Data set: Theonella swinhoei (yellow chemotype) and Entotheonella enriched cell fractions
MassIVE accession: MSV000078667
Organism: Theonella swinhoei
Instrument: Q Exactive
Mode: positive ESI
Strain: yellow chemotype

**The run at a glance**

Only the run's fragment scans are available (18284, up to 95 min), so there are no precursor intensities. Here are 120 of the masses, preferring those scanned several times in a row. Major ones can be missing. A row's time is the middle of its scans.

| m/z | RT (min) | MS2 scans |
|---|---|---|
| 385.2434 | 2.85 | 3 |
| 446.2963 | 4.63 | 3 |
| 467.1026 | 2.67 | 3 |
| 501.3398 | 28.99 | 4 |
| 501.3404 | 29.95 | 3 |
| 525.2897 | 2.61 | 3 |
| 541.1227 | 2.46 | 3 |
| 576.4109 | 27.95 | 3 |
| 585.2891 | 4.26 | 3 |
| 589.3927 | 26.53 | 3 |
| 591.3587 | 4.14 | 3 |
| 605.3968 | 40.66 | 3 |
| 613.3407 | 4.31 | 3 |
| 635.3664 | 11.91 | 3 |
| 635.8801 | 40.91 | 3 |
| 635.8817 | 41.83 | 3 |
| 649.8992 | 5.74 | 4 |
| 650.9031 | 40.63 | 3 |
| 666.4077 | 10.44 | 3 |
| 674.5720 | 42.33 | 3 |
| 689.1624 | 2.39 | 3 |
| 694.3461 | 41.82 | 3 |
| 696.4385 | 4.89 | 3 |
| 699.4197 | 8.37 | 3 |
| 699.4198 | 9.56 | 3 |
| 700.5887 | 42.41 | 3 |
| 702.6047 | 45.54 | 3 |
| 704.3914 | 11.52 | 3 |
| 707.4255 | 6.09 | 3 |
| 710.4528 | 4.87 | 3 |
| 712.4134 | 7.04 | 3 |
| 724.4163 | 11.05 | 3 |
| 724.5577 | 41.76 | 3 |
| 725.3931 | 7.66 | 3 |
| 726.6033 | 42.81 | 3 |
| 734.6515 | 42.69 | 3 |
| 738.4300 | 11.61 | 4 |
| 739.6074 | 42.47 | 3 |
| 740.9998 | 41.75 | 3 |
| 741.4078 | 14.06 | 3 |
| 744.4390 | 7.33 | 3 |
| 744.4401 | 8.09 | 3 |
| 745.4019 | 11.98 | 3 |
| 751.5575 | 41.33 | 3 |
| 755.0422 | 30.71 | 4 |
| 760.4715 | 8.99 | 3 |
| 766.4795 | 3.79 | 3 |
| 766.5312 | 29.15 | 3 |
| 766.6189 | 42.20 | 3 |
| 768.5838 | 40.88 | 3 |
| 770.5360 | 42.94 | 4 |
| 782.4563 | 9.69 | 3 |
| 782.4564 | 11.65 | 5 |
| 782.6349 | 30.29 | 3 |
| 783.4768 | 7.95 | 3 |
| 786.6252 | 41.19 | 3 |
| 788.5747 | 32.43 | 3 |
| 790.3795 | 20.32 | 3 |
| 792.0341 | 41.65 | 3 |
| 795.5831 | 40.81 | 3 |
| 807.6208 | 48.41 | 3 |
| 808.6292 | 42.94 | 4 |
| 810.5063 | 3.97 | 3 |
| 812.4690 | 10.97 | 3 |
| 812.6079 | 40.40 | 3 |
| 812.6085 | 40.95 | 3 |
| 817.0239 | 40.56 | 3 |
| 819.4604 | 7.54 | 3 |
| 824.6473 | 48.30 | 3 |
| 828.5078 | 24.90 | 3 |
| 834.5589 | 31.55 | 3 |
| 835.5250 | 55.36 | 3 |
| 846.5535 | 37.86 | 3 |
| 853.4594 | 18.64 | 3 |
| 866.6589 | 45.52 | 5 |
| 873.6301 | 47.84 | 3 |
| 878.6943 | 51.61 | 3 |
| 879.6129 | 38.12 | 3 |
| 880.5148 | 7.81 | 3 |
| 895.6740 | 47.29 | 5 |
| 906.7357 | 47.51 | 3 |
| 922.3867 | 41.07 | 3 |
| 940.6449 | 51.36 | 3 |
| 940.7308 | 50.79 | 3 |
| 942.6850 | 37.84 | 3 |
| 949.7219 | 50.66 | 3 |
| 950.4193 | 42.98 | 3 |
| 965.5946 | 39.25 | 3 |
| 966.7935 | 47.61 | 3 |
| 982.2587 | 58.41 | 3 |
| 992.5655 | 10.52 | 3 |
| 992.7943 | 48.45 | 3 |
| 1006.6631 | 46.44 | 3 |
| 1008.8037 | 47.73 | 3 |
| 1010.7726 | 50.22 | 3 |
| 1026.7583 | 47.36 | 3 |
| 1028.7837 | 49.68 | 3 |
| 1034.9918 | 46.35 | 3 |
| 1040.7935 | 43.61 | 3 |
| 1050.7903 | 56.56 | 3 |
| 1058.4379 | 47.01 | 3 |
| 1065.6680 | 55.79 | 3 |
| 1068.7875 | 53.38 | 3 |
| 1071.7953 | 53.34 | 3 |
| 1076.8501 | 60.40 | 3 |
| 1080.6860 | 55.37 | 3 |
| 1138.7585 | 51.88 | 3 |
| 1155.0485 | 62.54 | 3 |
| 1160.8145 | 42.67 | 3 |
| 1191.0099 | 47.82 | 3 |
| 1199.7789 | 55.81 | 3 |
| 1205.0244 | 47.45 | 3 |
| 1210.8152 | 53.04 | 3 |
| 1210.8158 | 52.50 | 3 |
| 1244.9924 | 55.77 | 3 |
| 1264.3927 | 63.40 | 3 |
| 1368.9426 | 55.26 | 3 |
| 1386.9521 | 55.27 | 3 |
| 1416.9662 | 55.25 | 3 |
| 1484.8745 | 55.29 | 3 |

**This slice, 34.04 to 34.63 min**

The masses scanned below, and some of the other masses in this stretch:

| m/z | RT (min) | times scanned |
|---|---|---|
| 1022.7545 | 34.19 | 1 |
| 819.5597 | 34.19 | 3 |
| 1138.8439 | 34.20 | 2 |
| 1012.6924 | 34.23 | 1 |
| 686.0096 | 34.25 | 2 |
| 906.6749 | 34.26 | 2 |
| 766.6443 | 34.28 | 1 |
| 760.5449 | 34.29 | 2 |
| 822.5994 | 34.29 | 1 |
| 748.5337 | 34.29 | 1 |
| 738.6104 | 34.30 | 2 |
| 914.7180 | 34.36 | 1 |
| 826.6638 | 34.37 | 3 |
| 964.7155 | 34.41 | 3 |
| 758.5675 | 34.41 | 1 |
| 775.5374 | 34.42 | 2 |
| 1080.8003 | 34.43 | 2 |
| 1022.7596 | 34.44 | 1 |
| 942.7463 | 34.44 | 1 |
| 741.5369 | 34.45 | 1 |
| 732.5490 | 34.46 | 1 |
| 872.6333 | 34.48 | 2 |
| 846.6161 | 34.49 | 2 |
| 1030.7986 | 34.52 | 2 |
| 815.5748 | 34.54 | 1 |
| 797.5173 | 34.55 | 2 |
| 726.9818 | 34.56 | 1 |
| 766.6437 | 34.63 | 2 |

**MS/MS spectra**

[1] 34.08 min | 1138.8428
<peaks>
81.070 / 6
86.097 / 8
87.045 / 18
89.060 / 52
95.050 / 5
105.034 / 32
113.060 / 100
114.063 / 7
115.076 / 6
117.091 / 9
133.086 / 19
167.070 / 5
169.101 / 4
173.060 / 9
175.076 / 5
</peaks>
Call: Fragments with one fitting formula: 89.060 C4H9O2+, 87.045 C4H7O2+, 86.097 C5H12N+, 81.070 C6H9+. Possible markers: 89.060 (polyethylene glycol unit). No confident formula. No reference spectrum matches.

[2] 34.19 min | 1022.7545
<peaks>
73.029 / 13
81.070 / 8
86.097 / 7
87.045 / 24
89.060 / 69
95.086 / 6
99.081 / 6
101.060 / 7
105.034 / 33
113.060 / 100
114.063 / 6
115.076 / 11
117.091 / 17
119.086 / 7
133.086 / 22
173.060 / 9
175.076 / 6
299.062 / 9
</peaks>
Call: Tentative composition C51H108NO18+. The call may need more than this one scan. (p = 0.62).
Peak formulas, by exact mass:
- 175.076 = C11H11O2+
- 119.086 = C9H11+
- 117.091 = C6H13O2+
- 115.076 = C6H11O2+
- 113.060 = C6H9O2+
- 105.034 = C7H5O+
- 101.060 = C5H9O2+
- 99.081 = C6H11O+
- 95.086 = C7H11+
- 89.060 = C4H9O2+
- 87.045 = C4H7O2+
- 81.070 = C6H9+
- 73.029 = C3H5O2+

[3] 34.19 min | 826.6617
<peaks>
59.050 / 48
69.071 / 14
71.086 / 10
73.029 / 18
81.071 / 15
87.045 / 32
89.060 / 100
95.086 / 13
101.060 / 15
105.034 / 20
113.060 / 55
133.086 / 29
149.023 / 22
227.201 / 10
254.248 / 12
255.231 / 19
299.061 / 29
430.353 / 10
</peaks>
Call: Fragments with one fitting formula: 89.060 C4H9O2+, 87.045 C4H7O2+, 81.071 C6H9+, 73.029 C3H5O2+, 71.086 C5H11+, 69.071 C5H9+, 59.050 C3H7O+. Possible markers: 89.060 (polyethylene glycol unit). No confident formula. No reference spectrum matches.

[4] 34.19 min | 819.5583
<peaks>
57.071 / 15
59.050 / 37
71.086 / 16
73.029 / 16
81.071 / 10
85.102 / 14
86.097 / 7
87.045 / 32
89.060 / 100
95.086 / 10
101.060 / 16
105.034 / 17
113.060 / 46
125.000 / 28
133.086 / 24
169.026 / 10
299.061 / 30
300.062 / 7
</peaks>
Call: Fragments with one fitting formula: 89.060 C4H9O2+, 87.045 C4H7O2+, 86.097 C5H12N+, 85.102 C6H13+, 81.071 C6H9+, 73.029 C3H5O2+, 71.086 C5H11+, 59.050 C3H7O+, 57.071 C4H9+. Possible markers: 89.060 (polyethylene glycol unit). No confident formula. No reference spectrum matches.

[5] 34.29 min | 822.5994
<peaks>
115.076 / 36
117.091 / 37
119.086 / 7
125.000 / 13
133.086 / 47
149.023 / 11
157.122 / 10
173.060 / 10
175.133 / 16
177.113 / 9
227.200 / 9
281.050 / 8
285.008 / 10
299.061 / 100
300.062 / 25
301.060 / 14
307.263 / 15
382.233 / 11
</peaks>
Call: A weak lead: PA 44:6, C47H81O8P, [M+NH4]+. (p = 0.51).
Peak formulas, by exact mass:
- 307.263 = C20H35O2+
- 227.200 = C14H27O2+
- 175.133 = C9H19O3+
- 157.122 = C9H17O2+
- 125.000 = C2H6O4P+
- 119.086 = C9H11+
- 117.091 = C6H13O2+
- 115.076 = C6H11O2+

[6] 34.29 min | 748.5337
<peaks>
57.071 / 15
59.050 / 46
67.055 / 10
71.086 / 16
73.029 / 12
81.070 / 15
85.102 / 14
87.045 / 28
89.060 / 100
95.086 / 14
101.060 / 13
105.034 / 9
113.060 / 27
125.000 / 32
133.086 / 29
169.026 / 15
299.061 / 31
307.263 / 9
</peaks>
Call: Fragments with one fitting formula: 89.060 C4H9O2+, 87.045 C4H7O2+, 85.102 C6H13+, 81.070 C6H9+, 73.029 C3H5O2+, 71.086 C5H11+, 67.055 C5H7+, 59.050 C3H7O+, 57.071 C4H9+. Possible markers: 89.060 (polyethylene glycol unit). No confident formula. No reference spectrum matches.

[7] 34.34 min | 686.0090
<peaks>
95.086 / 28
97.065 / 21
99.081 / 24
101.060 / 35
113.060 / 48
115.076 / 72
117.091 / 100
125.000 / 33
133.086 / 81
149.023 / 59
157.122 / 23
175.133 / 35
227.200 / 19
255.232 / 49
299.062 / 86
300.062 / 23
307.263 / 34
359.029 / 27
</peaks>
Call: No confident formula. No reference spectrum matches.

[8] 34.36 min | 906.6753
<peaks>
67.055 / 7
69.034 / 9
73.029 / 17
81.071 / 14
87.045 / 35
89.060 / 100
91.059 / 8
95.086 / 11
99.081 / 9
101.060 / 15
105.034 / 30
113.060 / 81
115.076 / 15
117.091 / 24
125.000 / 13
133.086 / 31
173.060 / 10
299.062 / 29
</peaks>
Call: Fragments with one fitting formula: 89.060 C4H9O2+, 87.045 C4H7O2+, 81.071 C6H9+, 73.029 C3H5O2+, 67.055 C5H7+. Possible markers: 89.060 (polyethylene glycol unit). No confident formula. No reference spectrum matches.

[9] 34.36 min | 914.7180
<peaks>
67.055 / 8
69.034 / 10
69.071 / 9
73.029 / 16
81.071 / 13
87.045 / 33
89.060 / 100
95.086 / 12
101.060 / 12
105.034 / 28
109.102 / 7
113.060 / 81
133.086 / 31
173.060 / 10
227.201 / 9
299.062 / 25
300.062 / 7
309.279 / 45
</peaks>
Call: Fragments with one fitting formula: 89.060 C4H9O2+, 87.045 C4H7O2+, 81.071 C6H9+, 73.029 C3H5O2+, 69.071 C5H9+, 67.055 C5H7+. Possible markers: 89.060 (polyethylene glycol unit). No confident formula. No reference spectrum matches.

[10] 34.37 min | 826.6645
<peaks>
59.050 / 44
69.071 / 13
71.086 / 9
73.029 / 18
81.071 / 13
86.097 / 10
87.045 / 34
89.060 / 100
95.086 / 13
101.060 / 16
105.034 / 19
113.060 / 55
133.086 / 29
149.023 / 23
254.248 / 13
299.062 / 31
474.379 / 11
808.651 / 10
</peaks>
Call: Tentative composition C44H92NO12+. Another ion of the same compound would help confirm this. (p = 0.73).
Peak formulas, by exact mass:
- 808.651 = C44H90NO11+ (H2O lost)
- 254.248 = C16H32NO+
- 113.060 = C6H9O2+
- 105.034 = C7H5O+
- 101.060 = C5H9O2+
- 95.086 = C7H11+
- 87.045 = C4H7O2+
- 86.097 = C5H12N+
- 81.071 = C6H9+
- 73.029 = C3H5O2+
- 71.086 = C5H11+
- 69.071 = C5H9+
- 59.050 = C3H7O+

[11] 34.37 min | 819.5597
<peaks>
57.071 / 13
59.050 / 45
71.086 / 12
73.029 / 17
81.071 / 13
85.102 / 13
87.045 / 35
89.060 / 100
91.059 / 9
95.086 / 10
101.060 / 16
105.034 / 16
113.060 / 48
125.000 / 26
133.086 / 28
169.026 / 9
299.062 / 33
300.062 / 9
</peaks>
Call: Fragments with one fitting formula: 89.060 C4H9O2+, 87.045 C4H7O2+, 85.102 C6H13+, 81.071 C6H9+, 73.029 C3H5O2+, 71.086 C5H11+, 59.050 C3H7O+, 57.071 C4H9+. Possible markers: 89.060 (polyethylene glycol unit). No confident formula. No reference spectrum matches.

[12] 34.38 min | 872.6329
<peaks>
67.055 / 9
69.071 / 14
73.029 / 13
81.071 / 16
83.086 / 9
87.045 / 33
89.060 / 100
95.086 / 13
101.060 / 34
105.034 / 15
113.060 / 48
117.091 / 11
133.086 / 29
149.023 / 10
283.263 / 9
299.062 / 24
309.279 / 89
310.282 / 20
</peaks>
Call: Tentative composition C44H90NO15+. (p = 0.71).
Ranked candidates for C44H86O15 [M+NH4]+:
- CCCCCCCCC=CCCCCCCCC(=O)OCCOCCOCCOCCOCCOCCOCCOCCOCCOCCOCCOCCOCCO (in silico) (19%)
- none of these (81%)
Peak formulas, by exact mass:
- 309.279 = C20H37O2+
- 283.263 = C18H35O2+
- 117.091 = C6H13O2+
- 113.060 = C6H9O2+
- 105.034 = C7H5O+
- 101.060 = C5H9O2+
- 95.086 = C7H11+
- 89.060 = C4H9O2+
- 87.045 = C4H7O2+
- 83.086 = C6H11+
- 81.071 = C6H9+
- 73.029 = C3H5O2+
- 69.071 = C5H9+
- 67.055 = C5H7+

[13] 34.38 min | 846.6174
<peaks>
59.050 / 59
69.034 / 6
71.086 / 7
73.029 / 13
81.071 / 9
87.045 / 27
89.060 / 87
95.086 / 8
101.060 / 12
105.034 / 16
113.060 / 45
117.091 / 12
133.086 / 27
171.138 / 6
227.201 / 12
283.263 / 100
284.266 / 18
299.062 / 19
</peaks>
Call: Fragments with one fitting formula: 89.060 C4H9O2+, 87.045 C4H7O2+, 81.071 C6H9+, 73.029 C3H5O2+, 71.086 C5H11+, 59.050 C3H7O+. Possible markers: 89.060 (polyethylene glycol unit). No confident formula. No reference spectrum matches.

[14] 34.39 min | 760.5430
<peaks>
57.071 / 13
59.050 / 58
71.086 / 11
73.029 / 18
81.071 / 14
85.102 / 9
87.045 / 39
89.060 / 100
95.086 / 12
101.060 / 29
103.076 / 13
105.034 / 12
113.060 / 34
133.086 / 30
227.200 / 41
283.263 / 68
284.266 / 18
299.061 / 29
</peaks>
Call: Tentatively CCCCCCCCCCCC(=O)OCCOCCOCCOCCOCCOCCOCCOCCOCCOCCOCCOCCOC or a related isomer (C37H74O14, [M+NH4]+). (p = 0.51).
Ranked candidates for C37H74O14 [M+NH4]+:
- CCCCCCCCCCCC(=O)OCCOCCOCCOCCOCCOCCOCCOCCOCCOCCOCCOCCOC (33%)
- none of these (67%)
Peak formulas, by exact mass:
- 283.263 = C18H35O2+
- 227.200 = C14H27O2+
- 113.060 = C6H9O2+
- 105.034 = C7H5O+
- 103.076 = C5H11O2+
- 101.060 = C5H9O2+
- 95.086 = C7H11+
- 89.060 = C4H9O2+
- 87.045 = C4H7O2+
- 85.102 = C6H13+
- 81.071 = C6H9+
- 73.029 = C3H5O2+
- 71.086 = C5H11+
- 59.050 = C3H7O+
- 57.071 = C4H9+

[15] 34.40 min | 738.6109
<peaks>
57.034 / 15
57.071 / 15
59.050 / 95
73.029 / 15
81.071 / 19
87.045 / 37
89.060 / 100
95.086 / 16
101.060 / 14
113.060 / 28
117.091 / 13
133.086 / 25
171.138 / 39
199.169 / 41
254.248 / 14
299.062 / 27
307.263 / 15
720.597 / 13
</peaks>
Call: Fragments with one fitting formula: 89.060 C4H9O2+, 87.045 C4H7O2+, 81.071 C6H9+, 73.029 C3H5O2+, 59.050 C3H7O+, 57.071 C4H9+, 57.034 C3H5O+. Possible markers: 89.060 (polyethylene glycol unit). No confident formula. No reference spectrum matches.

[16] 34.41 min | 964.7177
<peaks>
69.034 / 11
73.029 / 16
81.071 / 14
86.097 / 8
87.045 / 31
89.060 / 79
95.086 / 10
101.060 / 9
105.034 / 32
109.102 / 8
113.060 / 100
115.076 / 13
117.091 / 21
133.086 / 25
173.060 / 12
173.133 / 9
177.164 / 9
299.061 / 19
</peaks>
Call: Fragments with one fitting formula: 89.060 C4H9O2+, 87.045 C4H7O2+, 86.097 C5H12N+, 81.071 C6H9+, 73.029 C3H5O2+. Possible markers: 89.060 (polyethylene glycol unit). No confident formula. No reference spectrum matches.

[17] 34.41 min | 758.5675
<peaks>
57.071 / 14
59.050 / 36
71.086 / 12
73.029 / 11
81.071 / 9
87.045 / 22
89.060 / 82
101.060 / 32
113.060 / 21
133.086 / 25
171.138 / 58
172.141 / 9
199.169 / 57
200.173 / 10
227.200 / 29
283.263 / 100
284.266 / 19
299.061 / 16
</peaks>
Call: Tentatively CCCCCCCCCCCCCCCC(=O)OCCOCCOCCOCCOCCOCCOCCOCCOCCOCCOCCO or a related isomer (C38H76O13, [M+NH4]+). (p = 0.50).
Ranked candidates for C38H76O13 [M+NH4]+:
- CCCCCCCCCCCCCCCC(=O)OCCOCCOCCOCCOCCOCCOCCOCCOCCOCCOCCO (15%)
- none of these (85%)
Peak formulas, by exact mass:
- 283.263 = C18H35O2+
- 227.200 = C14H27O2+
- 199.169 = C12H23O2+
- 171.138 = C10H19O2+
- 113.060 = C6H9O2+
- 101.060 = C5H9O2+
- 89.060 = C4H9O2+
- 87.045 = C4H7O2+
- 81.071 = C6H9+
- 73.029 = C3H5O2+
- 71.086 = C5H11+
- 59.050 = C3H7O+
- 57.071 = C4H9+

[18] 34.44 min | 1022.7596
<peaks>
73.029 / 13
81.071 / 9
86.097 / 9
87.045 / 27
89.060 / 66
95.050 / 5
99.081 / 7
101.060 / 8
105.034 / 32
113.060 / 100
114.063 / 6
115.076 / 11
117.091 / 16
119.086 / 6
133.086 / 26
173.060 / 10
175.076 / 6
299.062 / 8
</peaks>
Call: Fragments with one fitting formula: 89.060 C4H9O2+, 87.045 C4H7O2+, 86.097 C5H12N+, 81.071 C6H9+, 73.029 C3H5O2+. Possible markers: 89.060 (polyethylene glycol unit). No confident formula. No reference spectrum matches.

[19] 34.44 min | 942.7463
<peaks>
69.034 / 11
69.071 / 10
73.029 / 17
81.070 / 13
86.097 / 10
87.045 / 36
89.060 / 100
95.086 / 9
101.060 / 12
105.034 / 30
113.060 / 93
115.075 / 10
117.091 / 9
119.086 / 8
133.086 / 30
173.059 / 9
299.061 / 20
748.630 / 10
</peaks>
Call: Fragments with one fitting formula: 89.060 C4H9O2+, 87.045 C4H7O2+, 86.097 C5H12N+, 73.029 C3H5O2+, 69.071 C5H9+. Possible markers: 89.060 (polyethylene glycol unit). No confident formula. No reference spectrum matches.

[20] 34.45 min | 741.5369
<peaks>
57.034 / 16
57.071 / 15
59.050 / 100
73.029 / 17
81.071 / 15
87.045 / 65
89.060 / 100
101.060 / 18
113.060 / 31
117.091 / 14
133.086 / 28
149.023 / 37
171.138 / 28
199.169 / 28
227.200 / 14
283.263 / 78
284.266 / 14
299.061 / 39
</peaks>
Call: Tentative composition C38H77O13+. Another ion of the same compound would help confirm this. (p = 0.76).
Peak formulas, by exact mass:
- 283.263 = C18H35O2+
- 227.200 = C14H27O2+
- 199.169 = C12H23O2+
- 171.138 = C10H19O2+
- 117.091 = C6H13O2+
- 113.060 = C6H9O2+
- 101.060 = C5H9O2+
- 89.060 = C4H9O2+
- 87.045 = C4H7O2+
- 81.071 = C6H9+
- 73.029 = C3H5O2+
- 59.050 = C3H7O+
- 57.071 = C4H9+
- 57.034 = C3H5O+

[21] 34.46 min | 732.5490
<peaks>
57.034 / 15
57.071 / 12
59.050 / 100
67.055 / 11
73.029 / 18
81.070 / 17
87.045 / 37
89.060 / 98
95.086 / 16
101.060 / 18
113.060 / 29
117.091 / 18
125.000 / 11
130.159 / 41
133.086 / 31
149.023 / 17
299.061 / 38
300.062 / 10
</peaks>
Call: Tentative composition C36H78NO13+. (p = 0.57).
Peak formulas, by exact mass:
- 117.091 = C6H13O2+
- 113.060 = C6H9O2+
- 101.060 = C5H9O2+
- 95.086 = C7H11+
- 89.060 = C4H9O2+
- 87.045 = C4H7O2+
- 81.070 = C6H9+
- 73.029 = C3H5O2+
- 67.055 = C5H7+
- 59.050 = C3H7O+
- 57.071 = C4H9+
- 57.034 = C3H5O+

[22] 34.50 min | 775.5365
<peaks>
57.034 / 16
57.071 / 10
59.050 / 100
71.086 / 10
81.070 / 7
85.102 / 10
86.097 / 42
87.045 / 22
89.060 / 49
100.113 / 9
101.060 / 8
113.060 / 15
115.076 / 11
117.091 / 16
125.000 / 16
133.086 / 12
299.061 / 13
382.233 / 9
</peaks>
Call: Fragments with one fitting formula: 100.113 C6H14N+, 89.060 C4H9O2+, 87.045 C4H7O2+, 86.097 C5H12N+, 85.102 C6H13+, 81.070 C6H9+, 71.086 C5H11+, 59.050 C3H7O+, 57.071 C4H9+, 57.034 C3H5O+. Possible markers: 89.060 (polyethylene glycol unit), 86.097 (leucine or isoleucine immonium). No confident formula. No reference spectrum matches.

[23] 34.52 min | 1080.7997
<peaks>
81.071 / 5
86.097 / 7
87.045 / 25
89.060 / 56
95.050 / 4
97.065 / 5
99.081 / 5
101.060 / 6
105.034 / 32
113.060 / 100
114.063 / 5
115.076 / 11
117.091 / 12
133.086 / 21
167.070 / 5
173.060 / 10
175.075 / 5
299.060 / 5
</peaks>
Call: Tentative composition C54H114NO19+. The call may need more than this one scan. (p = 0.54).
Ranked candidates for C54H110O19 [M+NH4]+:
- CCCCCCCCCCCCCCCCCCOCCOCCOCCOCCOCCOCCOCCOCCOCCOCCOCCOCCOCCOCCOCCOCCOCCOCCO (20%)
- none of these (80%)
Peak formulas, by exact mass:
- 175.075 = C11H11O2+
- 167.070 = C9H11O3+
- 117.091 = C6H13O2+
- 115.076 = C6H11O2+
- 113.060 = C6H9O2+
- 105.034 = C7H5O+
- 101.060 = C5H9O2+
- 99.081 = C6H11O+
- 97.065 = C6H9O+
- 95.050 = C6H7O+
- 89.060 = C4H9O2+
- 87.045 = C4H7O2+
- 81.071 = C6H9+

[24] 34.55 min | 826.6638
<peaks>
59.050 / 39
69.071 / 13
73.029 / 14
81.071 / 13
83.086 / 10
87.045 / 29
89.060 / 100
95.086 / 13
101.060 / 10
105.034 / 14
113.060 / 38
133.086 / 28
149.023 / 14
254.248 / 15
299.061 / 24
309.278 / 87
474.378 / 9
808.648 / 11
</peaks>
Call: Fragments with one fitting formula: 89.060 C4H9O2+, 87.045 C4H7O2+, 83.086 C6H11+, 81.071 C6H9+, 73.029 C3H5O2+, 69.071 C5H9+, 59.050 C3H7O+. Possible markers: 89.060 (polyethylene glycol unit). No confident formula. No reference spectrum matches.

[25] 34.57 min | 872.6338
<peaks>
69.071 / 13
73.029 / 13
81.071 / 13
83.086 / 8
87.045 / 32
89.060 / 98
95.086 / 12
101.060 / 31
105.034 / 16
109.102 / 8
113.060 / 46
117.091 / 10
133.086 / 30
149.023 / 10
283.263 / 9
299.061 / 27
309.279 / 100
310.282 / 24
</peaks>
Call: Tentative composition C44H90NO15+. (p = 0.71).
Ranked candidates for C44H86O15 [M+NH4]+:
- CCCCCCCCC=CCCCCCCCC(=O)OCCOCCOCCOCCOCCOCCOCCOCCOCCOCCOCCOCCOCCO (in silico) (19%)
- none of these (81%)
Peak formulas, by exact mass:
- 309.279 = C20H37O2+
- 283.263 = C18H35O2+
- 117.091 = C6H13O2+
- 113.060 = C6H9O2+
- 109.102 = C8H13+
- 105.034 = C7H5O+
- 101.060 = C5H9O2+
- 95.086 = C7H11+
- 89.060 = C4H9O2+
- 87.045 = C4H7O2+
- 83.086 = C6H11+
- 81.071 = C6H9+
- 73.029 = C3H5O2+
- 69.071 = C5H9+

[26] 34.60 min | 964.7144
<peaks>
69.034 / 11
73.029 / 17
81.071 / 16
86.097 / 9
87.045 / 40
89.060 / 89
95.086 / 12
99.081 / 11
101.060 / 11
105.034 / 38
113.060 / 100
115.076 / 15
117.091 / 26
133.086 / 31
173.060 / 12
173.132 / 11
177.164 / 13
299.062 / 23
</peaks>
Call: Fragments with one fitting formula: 95.086 C7H11+, 89.060 C4H9O2+, 87.045 C4H7O2+, 86.097 C5H12N+, 81.071 C6H9+, 73.029 C3H5O2+. Possible markers: 89.060 (polyethylene glycol unit). No confident formula. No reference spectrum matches.

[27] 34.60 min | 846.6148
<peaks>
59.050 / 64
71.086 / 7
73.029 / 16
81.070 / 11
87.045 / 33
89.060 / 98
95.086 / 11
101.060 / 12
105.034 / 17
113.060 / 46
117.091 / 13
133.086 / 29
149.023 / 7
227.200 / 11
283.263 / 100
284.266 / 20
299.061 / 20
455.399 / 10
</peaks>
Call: Tentative composition C42H88NO15+. Another ion of the same compound would help confirm this. (p = 0.64).
Peak formulas, by exact mass:
- 283.263 = C18H35O2+
- 227.200 = C14H27O2+
- 117.091 = C6H13O2+
- 113.060 = C6H9O2+
- 105.034 = C7H5O+
- 101.060 = C5H9O2+
- 95.086 = C7H11+
- 89.060 = C4H9O2+
- 87.045 = C4H7O2+
- 81.070 = C6H9+
- 73.029 = C3H5O2+
- 71.086 = C5H11+
- 59.050 = C3H7O+

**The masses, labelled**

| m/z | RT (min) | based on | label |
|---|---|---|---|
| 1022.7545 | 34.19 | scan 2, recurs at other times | tentatively C51H108NO18+ (perhaps background, or a peak's tail) |
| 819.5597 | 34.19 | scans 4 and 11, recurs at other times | no label (perhaps background, or a peak's tail) |
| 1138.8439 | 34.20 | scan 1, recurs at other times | no label (perhaps background, or a peak's tail) |
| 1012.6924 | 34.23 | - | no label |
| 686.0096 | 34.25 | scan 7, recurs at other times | no label (perhaps background, or a peak's tail) |
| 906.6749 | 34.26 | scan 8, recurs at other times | no label (perhaps background, or a peak's tail) |
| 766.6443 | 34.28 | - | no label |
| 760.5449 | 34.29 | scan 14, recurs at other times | tentatively CCCCCCCCCCCC(=O)OCCOCCOCCOCCOCCOCCOCCOCCOCCOCCOCCOCCOC or an isomer, C37H74O14 [M+NH4]+, usually a lab contaminant (perhaps background, or a peak's tail) |
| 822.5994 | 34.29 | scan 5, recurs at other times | tentatively PA 44:6, C47H81O8P [M+NH4]+ (perhaps background, or a peak's tail) |
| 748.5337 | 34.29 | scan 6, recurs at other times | no label (perhaps background, or a peak's tail) |
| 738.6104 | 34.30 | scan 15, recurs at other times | no label (perhaps background, or a peak's tail) |
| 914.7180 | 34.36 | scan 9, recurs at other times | no label (perhaps background, or a peak's tail) |
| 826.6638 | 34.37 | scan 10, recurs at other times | tentatively C44H92NO12+ (perhaps background, or a peak's tail) |
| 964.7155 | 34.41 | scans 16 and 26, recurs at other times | no label (perhaps background, or a peak's tail) |
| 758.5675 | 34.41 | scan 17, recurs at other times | tentatively CCCCCCCCCCCCCCCC(=O)OCCOCCOCCOCCOCCOCCOCCOCCOCCOCCOCCO or an isomer, C38H76O13 [M+NH4]+, usually a lab contaminant (perhaps background, or a peak's tail) |
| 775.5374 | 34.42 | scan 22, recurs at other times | no label (perhaps background, or a peak's tail) |
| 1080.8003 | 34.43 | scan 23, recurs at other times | tentatively C54H114NO19+ (perhaps background, or a peak's tail) |
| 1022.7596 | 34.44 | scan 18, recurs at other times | no label (perhaps background, or a peak's tail) |
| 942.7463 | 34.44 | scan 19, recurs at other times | no label (perhaps background, or a peak's tail) |
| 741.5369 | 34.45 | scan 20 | tentatively C38H77O13+ |
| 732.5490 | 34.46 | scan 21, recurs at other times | tentatively C36H78NO13+ (perhaps background, or a peak's tail) |
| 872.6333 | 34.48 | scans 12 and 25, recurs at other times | tentatively C44H90NO15+ (perhaps background, or a peak's tail) |
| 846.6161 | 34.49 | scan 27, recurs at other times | tentatively C42H88NO15+ (perhaps background, or a peak's tail) |
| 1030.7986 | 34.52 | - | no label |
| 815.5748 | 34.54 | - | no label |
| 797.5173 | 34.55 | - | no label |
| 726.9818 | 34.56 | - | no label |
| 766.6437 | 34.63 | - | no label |